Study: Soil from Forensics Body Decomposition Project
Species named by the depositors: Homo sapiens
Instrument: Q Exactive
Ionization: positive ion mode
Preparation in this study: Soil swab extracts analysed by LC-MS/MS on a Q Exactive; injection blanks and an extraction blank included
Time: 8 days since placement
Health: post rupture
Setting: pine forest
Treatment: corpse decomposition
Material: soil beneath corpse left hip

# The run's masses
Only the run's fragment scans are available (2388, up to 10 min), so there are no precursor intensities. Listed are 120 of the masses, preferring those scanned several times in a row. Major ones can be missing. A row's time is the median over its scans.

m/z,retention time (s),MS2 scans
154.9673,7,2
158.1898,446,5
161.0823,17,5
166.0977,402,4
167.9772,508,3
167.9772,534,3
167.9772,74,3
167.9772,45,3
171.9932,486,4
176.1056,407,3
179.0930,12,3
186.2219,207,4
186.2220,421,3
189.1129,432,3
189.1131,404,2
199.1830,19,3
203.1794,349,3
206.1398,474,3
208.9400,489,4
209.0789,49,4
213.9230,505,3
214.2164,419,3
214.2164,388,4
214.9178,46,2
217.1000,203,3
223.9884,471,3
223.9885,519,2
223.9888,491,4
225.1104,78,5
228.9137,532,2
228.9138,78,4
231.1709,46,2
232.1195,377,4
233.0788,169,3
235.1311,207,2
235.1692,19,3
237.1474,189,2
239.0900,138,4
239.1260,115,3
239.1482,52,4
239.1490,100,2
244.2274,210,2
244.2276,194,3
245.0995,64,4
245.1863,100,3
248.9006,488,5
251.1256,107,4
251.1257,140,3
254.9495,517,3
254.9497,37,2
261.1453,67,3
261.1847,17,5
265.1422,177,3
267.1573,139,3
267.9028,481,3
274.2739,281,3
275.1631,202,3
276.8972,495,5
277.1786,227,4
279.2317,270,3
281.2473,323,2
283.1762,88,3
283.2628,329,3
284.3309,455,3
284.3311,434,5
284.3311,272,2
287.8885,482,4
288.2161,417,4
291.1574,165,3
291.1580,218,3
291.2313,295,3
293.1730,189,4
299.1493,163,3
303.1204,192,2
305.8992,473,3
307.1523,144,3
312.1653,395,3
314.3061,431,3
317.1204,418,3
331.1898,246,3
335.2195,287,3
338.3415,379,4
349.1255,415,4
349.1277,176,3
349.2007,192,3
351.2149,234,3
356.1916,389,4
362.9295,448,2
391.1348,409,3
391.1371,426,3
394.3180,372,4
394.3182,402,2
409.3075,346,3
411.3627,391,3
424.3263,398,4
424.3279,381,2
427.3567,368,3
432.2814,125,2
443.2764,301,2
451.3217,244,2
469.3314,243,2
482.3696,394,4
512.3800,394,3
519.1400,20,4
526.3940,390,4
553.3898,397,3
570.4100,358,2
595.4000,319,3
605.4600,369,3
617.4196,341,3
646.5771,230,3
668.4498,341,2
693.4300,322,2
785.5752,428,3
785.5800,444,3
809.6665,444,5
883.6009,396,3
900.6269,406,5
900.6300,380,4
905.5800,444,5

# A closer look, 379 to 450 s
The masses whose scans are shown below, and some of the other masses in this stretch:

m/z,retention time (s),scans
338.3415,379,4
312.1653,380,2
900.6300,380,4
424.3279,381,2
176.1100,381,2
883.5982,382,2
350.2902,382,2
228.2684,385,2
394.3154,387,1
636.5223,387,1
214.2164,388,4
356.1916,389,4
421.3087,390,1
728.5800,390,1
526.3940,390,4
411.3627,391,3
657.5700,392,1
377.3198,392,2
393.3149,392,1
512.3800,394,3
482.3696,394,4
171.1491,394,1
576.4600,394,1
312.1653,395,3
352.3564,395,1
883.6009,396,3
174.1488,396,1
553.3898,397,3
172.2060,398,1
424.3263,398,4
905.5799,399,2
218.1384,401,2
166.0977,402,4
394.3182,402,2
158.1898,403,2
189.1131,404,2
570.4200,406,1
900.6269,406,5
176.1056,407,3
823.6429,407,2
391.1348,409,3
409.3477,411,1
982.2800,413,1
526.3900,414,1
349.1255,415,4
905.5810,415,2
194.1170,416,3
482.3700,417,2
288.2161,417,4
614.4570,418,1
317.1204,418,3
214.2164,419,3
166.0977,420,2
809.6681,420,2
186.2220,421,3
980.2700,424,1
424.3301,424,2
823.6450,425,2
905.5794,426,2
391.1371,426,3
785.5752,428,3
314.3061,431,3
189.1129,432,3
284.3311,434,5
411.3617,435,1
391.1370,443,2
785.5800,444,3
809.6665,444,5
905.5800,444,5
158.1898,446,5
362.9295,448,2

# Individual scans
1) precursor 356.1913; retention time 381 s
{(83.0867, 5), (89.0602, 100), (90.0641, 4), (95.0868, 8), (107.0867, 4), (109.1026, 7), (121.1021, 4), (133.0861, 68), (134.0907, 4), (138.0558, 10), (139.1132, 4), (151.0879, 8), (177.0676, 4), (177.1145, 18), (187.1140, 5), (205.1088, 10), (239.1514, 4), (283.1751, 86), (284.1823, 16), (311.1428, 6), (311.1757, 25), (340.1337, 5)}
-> Best ion formula, uncertain: C14H30NO9+. This spectrum alone may not be enough to confirm it.
Ranked candidates for C14H26O9 [M+NH4]+:
CCOC(=O)COCCOCCOCCOCCOCC(=O)O, p=24%
other, p=76%
Peaks:
m/z 89.0602 C4H9O2+
m/z 107.0867 C8H11+
m/z 133.0861 C6H13O3+
m/z 177.1145 C11H15NO+•
m/z 283.1751 C12H27O7+

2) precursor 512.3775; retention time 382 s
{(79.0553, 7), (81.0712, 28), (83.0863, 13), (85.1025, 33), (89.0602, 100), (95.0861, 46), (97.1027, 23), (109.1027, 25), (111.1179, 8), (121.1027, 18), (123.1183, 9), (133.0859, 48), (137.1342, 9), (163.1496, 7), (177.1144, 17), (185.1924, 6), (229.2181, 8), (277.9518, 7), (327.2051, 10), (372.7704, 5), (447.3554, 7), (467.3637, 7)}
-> By mass alone: 111.1179 C8H15+, 95.0861 C7H11+, 89.0602 C4H9O2+, 83.0863 C6H11+. No formula scored well. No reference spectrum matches.

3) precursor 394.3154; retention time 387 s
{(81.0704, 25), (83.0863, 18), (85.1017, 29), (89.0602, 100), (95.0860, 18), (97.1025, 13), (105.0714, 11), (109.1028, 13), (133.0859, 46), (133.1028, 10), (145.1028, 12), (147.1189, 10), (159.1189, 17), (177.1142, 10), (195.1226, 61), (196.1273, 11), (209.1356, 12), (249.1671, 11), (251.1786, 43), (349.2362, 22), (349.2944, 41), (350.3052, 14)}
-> C20H44NO6+; most likely C20H40O6 as [M+NH4]+. No structure assigned. This scan alone may not settle the call.
Peaks:
m/z 81.0704 C6H9+
m/z 83.0863 C6H11+
m/z 85.1017 C6H13+
m/z 89.0602 C4H9O2+
m/z 95.0860 C7H11+
m/z 133.0859 C6H13O3+
m/z 177.1142 C11H15NO+•
m/z 195.1226 C8H19O5+
m/z 349.2944 C19H41O5+

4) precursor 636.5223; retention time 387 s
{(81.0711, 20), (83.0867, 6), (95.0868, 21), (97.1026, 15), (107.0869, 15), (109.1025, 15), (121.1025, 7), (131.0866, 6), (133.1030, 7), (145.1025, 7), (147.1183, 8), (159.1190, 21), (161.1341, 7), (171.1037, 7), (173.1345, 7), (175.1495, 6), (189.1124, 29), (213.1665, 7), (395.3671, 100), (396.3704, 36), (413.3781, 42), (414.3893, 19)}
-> Best ion formula, uncertain: C38H70NO6+. This scan alone may not settle the call.

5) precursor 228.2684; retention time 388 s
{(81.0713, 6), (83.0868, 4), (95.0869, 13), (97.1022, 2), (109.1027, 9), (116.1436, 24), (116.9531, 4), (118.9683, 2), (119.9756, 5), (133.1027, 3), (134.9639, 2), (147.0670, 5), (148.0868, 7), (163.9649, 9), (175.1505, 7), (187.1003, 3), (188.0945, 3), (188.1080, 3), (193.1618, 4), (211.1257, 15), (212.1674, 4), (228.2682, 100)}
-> Best ion formula, uncertain: C15H34N+.

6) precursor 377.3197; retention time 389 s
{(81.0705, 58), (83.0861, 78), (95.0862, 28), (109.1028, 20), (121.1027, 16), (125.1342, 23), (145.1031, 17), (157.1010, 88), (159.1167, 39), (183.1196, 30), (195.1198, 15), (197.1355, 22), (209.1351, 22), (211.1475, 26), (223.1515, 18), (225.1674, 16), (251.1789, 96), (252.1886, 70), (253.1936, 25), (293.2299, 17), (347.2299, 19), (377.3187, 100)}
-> Tentative formulas, best first: C28H41+, score 0.74. Assuming C28H41+: fragment formulas: 251.1789 C19H23+, 211.1475 C16H19+, 159.1167 C12H15+, 157.1010 C12H13+, 95.0862 C7H11+, 83.0861 C6H11+, 81.0705 C6H9+. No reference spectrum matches.

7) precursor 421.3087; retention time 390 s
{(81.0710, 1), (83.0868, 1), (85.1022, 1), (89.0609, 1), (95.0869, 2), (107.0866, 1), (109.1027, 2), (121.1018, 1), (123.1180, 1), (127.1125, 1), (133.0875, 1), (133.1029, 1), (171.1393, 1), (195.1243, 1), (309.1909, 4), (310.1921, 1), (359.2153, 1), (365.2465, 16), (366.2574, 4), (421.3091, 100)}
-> Neutral losses: C4H8 to 365.2465. Tentative formulas, best first: C29H41O2+, score 0.30. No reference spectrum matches.

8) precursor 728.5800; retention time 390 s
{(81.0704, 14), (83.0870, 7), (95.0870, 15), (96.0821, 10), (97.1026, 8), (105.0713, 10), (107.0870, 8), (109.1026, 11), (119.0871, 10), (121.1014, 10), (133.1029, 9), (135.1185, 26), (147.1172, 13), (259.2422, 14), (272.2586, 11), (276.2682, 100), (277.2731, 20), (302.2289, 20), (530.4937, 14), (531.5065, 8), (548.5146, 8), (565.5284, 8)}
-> Best ion formula, uncertain: C45H78NO6+.
Peaks:
m/z 81.0704 C6H9+
m/z 147.1172 C11H15+
m/z 259.2422 C19H31+
m/z 272.2586 C16H34NO2+
m/z 276.2682 C19H34N+
m/z 530.4937 C35H64NO2+

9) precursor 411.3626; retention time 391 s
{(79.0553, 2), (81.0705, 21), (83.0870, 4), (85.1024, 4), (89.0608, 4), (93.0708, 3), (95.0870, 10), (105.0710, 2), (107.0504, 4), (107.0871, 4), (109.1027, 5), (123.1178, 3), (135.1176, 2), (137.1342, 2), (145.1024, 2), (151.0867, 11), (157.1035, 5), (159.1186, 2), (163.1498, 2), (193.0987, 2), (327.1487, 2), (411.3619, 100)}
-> Best ion formula, uncertain: C29H47O+.

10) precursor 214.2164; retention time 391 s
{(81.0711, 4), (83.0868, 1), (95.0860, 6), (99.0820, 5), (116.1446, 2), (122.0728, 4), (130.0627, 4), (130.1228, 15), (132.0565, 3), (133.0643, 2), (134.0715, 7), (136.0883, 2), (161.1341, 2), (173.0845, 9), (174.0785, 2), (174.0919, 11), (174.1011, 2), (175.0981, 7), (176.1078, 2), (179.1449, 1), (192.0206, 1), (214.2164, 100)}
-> C13H28NO+; most likely C13H27NO as [M+H]+. No structure assigned.

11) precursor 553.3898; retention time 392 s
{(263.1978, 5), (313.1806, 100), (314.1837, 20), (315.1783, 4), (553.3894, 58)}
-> C30H58NaO5S+; most likely C30H58O5S as [M+Na]+. No structure assigned.
Ranked candidates for C30H58O5S [M+Na]+:
Didodecyl 3,3'-sulphinylbispropionate, CCCCCCCCCCCCOC(=O)CC[S+]([O-])CCC(=O)OCCCCCCCCCCCC, p=37%
other, p=63%
Peaks:
m/z 263.1978 C15H28NaO2+
m/z 313.1806 C15H30NaO3S+
m/z 553.3894 C30H58NaO5S+ precursor

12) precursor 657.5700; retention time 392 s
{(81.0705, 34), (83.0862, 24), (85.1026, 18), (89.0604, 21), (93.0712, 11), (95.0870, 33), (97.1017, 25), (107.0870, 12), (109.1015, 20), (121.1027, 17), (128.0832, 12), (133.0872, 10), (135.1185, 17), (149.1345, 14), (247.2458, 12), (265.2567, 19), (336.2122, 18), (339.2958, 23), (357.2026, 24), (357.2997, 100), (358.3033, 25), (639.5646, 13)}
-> By mass alone: 109.1015 C8H13+, 97.1017 C7H13+, 89.0604 C4H9O2+, 83.0862 C6H11+, 81.0705 C6H9+. No formula scored well. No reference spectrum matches.

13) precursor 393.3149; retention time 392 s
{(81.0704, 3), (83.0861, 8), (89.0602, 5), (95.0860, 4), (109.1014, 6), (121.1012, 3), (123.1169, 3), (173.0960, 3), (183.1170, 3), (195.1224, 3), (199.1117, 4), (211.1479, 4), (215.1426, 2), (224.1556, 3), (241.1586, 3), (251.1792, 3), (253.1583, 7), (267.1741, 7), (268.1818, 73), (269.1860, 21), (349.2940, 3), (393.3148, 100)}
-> Tentatively Ergosta-4,6,8(14),22-tetraen-3-one, CC(C)C(C)C=CC(C)C1CCC2=C3C=CC4=CC(=O)CCC4(C)C3CCC21C (C28H40O, [M+H]+).
Ranked candidates for C28H40O [M+H]+:
Ergosta-4,6,8(14),22-tetraen-3-one, CC(C)C(C)C=CC(C)C1CCC2=C3C=CC4=CC(=O)CCC4(C)C3CCC21C, p=52%
other, p=48%
Peaks:
m/z 81.0704 C6H9+
m/z 83.0861 C6H11+
m/z 95.0860 C7H11+
m/z 109.1014 C8H13+
m/z 173.0960 C12H13O+
m/z 199.1117 C14H15O+
m/z 211.1479 C16H19+
m/z 241.1586 C17H21O+
m/z 251.1792 C19H23+
m/z 253.1583 C18H21O+
m/z 267.1741 C19H23O+
m/z 268.1818 C19H24O+•
m/z 393.3148 C28H41O+ precursor

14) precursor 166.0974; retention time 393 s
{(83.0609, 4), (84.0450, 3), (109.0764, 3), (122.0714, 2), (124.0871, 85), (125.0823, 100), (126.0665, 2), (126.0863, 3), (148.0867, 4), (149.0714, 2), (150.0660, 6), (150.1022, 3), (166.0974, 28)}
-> C8H12N3O+; most likely C8H11N3O as [M+H]+. No structure assigned.

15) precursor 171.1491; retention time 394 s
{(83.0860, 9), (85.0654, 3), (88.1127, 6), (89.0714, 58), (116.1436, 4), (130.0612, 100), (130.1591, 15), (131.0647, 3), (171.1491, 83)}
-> Best ion formula, uncertain: C9H19N2O+.

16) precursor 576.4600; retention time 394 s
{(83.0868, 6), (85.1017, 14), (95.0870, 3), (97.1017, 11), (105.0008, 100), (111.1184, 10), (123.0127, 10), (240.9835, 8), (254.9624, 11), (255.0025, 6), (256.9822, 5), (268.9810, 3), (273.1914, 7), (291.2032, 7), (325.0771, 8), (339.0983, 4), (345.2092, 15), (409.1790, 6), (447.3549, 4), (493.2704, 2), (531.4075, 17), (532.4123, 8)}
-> By mass alone: 97.1017 C7H13+, 85.1017 C6H13+. No formula scored well. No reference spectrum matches.

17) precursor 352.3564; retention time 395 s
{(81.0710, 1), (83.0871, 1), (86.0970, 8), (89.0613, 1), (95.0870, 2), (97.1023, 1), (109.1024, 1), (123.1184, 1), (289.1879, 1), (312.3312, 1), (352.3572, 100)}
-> Best ion formula, uncertain: C23H46NO+. This scan alone may not settle the call.
Peaks:
m/z 81.0710 C6H9+
m/z 86.0970 C5H12N+
m/z 97.1023 C7H13+
m/z 109.1024 C8H13+
m/z 352.3572 C23H46NO+ precursor

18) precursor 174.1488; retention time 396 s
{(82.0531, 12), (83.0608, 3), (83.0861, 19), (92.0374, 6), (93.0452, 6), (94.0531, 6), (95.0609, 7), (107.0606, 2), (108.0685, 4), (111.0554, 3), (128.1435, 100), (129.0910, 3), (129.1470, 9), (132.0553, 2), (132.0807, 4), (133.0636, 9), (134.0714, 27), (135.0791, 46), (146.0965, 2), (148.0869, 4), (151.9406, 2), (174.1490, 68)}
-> C9H20NO2+; most likely C9H19NO2 as [M+H]+. No structure assigned. Class: Carboxylic acids and derivatives.
Peaks:
m/z 83.0861 C6H11+
m/z 128.1435 C8H18N+
m/z 174.1490 C9H20NO2+ precursor

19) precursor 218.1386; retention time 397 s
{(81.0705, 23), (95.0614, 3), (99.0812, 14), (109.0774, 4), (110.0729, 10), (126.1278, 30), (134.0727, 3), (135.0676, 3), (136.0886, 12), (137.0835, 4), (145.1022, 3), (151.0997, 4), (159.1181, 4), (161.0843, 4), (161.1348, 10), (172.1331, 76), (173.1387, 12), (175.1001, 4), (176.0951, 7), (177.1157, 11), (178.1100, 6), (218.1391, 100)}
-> Ion formula C10H20NO4+; adduct and structure open. Class: Carboxylic acids and derivatives.
Peaks:
m/z 81.0705 C6H9+
m/z 99.0812 C6H11O+
m/z 126.1278 C8H16N+
m/z 136.0886 C9H12O+•
m/z 172.1331 C9H18NO2+
m/z 218.1391 C10H20NO4+ precursor

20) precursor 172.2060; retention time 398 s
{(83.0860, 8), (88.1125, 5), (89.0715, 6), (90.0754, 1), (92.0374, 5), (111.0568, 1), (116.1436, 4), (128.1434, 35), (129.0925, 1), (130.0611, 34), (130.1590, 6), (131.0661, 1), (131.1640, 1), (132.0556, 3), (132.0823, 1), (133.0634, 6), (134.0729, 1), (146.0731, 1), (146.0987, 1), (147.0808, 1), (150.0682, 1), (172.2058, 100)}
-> Best ion formula, uncertain: C11H26N+. This spectrum alone may not be enough to confirm it.
Peaks:
m/z 83.0860 C6H11+
m/z 88.1125 C5H14N+
m/z 116.1436 C7H18N+
m/z 128.1434 C8H18N+
m/z 130.1590 C8H20N+
m/z 172.2058 C11H26N+ precursor

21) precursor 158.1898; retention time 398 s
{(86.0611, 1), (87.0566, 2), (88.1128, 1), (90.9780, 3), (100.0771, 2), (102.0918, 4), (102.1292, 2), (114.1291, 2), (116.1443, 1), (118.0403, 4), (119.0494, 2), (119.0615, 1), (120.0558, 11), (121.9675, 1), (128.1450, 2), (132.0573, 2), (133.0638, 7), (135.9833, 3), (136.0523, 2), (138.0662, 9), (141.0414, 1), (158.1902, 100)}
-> Best ion formula, uncertain: C10H24N+. This scan alone may not settle the call.

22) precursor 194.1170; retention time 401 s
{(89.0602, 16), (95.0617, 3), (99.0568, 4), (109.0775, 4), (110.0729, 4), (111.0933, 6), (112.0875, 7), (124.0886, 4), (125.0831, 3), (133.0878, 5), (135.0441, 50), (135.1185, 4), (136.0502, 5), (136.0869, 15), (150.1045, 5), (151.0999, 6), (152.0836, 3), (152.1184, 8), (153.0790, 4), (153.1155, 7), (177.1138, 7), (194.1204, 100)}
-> Neutral losses: C3H9N to 135.0441. By mass alone: 152.1184 C8H14N3+, 136.0869 C7H10N3+, 89.0602 C4H9O2+. Tentative formulas, best first: C11H16NO2+, score 0.21. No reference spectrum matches.

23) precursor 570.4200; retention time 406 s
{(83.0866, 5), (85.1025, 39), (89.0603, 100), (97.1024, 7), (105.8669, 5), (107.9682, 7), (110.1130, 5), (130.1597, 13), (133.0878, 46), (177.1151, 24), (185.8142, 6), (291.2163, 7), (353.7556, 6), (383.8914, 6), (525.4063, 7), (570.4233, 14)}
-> By mass alone: 130.1597 C8H20N+, 89.0603 C4H9O2+. No formula scored well. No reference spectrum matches.

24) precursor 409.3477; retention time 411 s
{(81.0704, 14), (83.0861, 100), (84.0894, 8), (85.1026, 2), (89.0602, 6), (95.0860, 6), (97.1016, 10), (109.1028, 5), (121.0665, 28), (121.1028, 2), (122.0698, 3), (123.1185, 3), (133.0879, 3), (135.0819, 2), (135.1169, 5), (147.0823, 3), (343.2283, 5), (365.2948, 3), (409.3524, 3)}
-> Tentative formulas, best first: C29H45O+, score 0.56. Assuming C29H45O+: assigned product ions: 135.1169 C10H15+, 97.1016 C7H13+, 95.0860 C7H11+, 83.0861 C6H11+, 81.0704 C6H9+. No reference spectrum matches.

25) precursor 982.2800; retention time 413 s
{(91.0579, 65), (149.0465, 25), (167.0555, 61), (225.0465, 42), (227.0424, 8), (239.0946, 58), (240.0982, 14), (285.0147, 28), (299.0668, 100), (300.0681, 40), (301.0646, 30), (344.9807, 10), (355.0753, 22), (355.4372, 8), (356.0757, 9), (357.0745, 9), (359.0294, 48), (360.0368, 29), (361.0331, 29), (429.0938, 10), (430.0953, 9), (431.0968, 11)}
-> Reads as siloxane background ion.

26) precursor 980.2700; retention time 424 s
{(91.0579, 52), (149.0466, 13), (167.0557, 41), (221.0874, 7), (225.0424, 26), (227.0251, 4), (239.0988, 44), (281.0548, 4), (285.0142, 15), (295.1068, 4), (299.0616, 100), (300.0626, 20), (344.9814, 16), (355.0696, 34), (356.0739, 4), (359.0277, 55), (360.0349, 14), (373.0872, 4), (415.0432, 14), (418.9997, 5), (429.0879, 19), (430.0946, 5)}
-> Reads as siloxane background ion.

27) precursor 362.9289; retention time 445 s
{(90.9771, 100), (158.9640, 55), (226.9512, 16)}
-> Reads as salt cluster ion.

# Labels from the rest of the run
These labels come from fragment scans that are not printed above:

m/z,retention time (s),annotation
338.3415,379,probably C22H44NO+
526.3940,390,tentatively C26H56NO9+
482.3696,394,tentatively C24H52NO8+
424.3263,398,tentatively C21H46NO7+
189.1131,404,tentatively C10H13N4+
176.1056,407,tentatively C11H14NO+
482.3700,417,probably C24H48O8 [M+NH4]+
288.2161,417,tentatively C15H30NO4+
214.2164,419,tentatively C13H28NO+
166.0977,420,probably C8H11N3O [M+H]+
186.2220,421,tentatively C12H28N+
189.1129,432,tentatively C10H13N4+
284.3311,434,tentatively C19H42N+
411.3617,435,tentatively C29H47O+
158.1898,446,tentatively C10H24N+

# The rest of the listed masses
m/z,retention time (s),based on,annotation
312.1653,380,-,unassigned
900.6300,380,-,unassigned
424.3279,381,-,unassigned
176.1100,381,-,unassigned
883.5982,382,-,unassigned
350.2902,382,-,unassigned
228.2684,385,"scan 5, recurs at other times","tentatively C15H34N+ (perhaps background, or a peak's tail)"
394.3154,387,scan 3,probably C20H40O6 [M+NH4]+
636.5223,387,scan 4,tentatively C38H70NO6+
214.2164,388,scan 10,probably C13H27NO [M+H]+
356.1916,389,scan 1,tentatively C14H30NO9+
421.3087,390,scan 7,unassigned
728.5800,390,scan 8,tentatively C45H78NO6+
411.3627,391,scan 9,tentatively C29H47O+
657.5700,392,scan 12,unassigned
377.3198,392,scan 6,unassigned
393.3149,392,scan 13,"tentatively Ergosta-4,6,8(14),22-tetraen-3-one, C28H40O [M+H]+"
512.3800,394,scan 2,unassigned
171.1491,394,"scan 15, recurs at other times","tentatively C9H19N2O+ (perhaps background, or a peak's tail)"
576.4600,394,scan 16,unassigned
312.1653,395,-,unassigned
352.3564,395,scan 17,tentatively C23H46NO+
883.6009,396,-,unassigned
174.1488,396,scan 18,probably C9H19NO2 [M+H]+
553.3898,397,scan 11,probably C30H58O5S [M+Na]+
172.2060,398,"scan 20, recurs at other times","tentatively C11H26N+ (perhaps background, or a peak's tail)"
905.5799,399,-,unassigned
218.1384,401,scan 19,C10H20NO4+
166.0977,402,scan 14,probably C8H11N3O [M+H]+
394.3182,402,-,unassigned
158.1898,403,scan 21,tentatively C10H24N+
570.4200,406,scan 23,unassigned
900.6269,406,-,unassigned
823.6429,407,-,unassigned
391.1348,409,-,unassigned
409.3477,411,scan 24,unassigned
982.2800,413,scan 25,probably a siloxane background ion
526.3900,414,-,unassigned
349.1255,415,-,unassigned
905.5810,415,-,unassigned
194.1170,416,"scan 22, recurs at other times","unassigned (perhaps background, or a peak's tail)"
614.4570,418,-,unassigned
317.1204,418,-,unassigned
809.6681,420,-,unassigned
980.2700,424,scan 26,probably a siloxane background ion
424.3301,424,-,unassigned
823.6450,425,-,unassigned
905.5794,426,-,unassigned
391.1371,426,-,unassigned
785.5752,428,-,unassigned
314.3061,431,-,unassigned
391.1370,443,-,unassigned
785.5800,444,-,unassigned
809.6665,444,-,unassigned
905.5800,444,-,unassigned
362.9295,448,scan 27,probably a salt cluster ion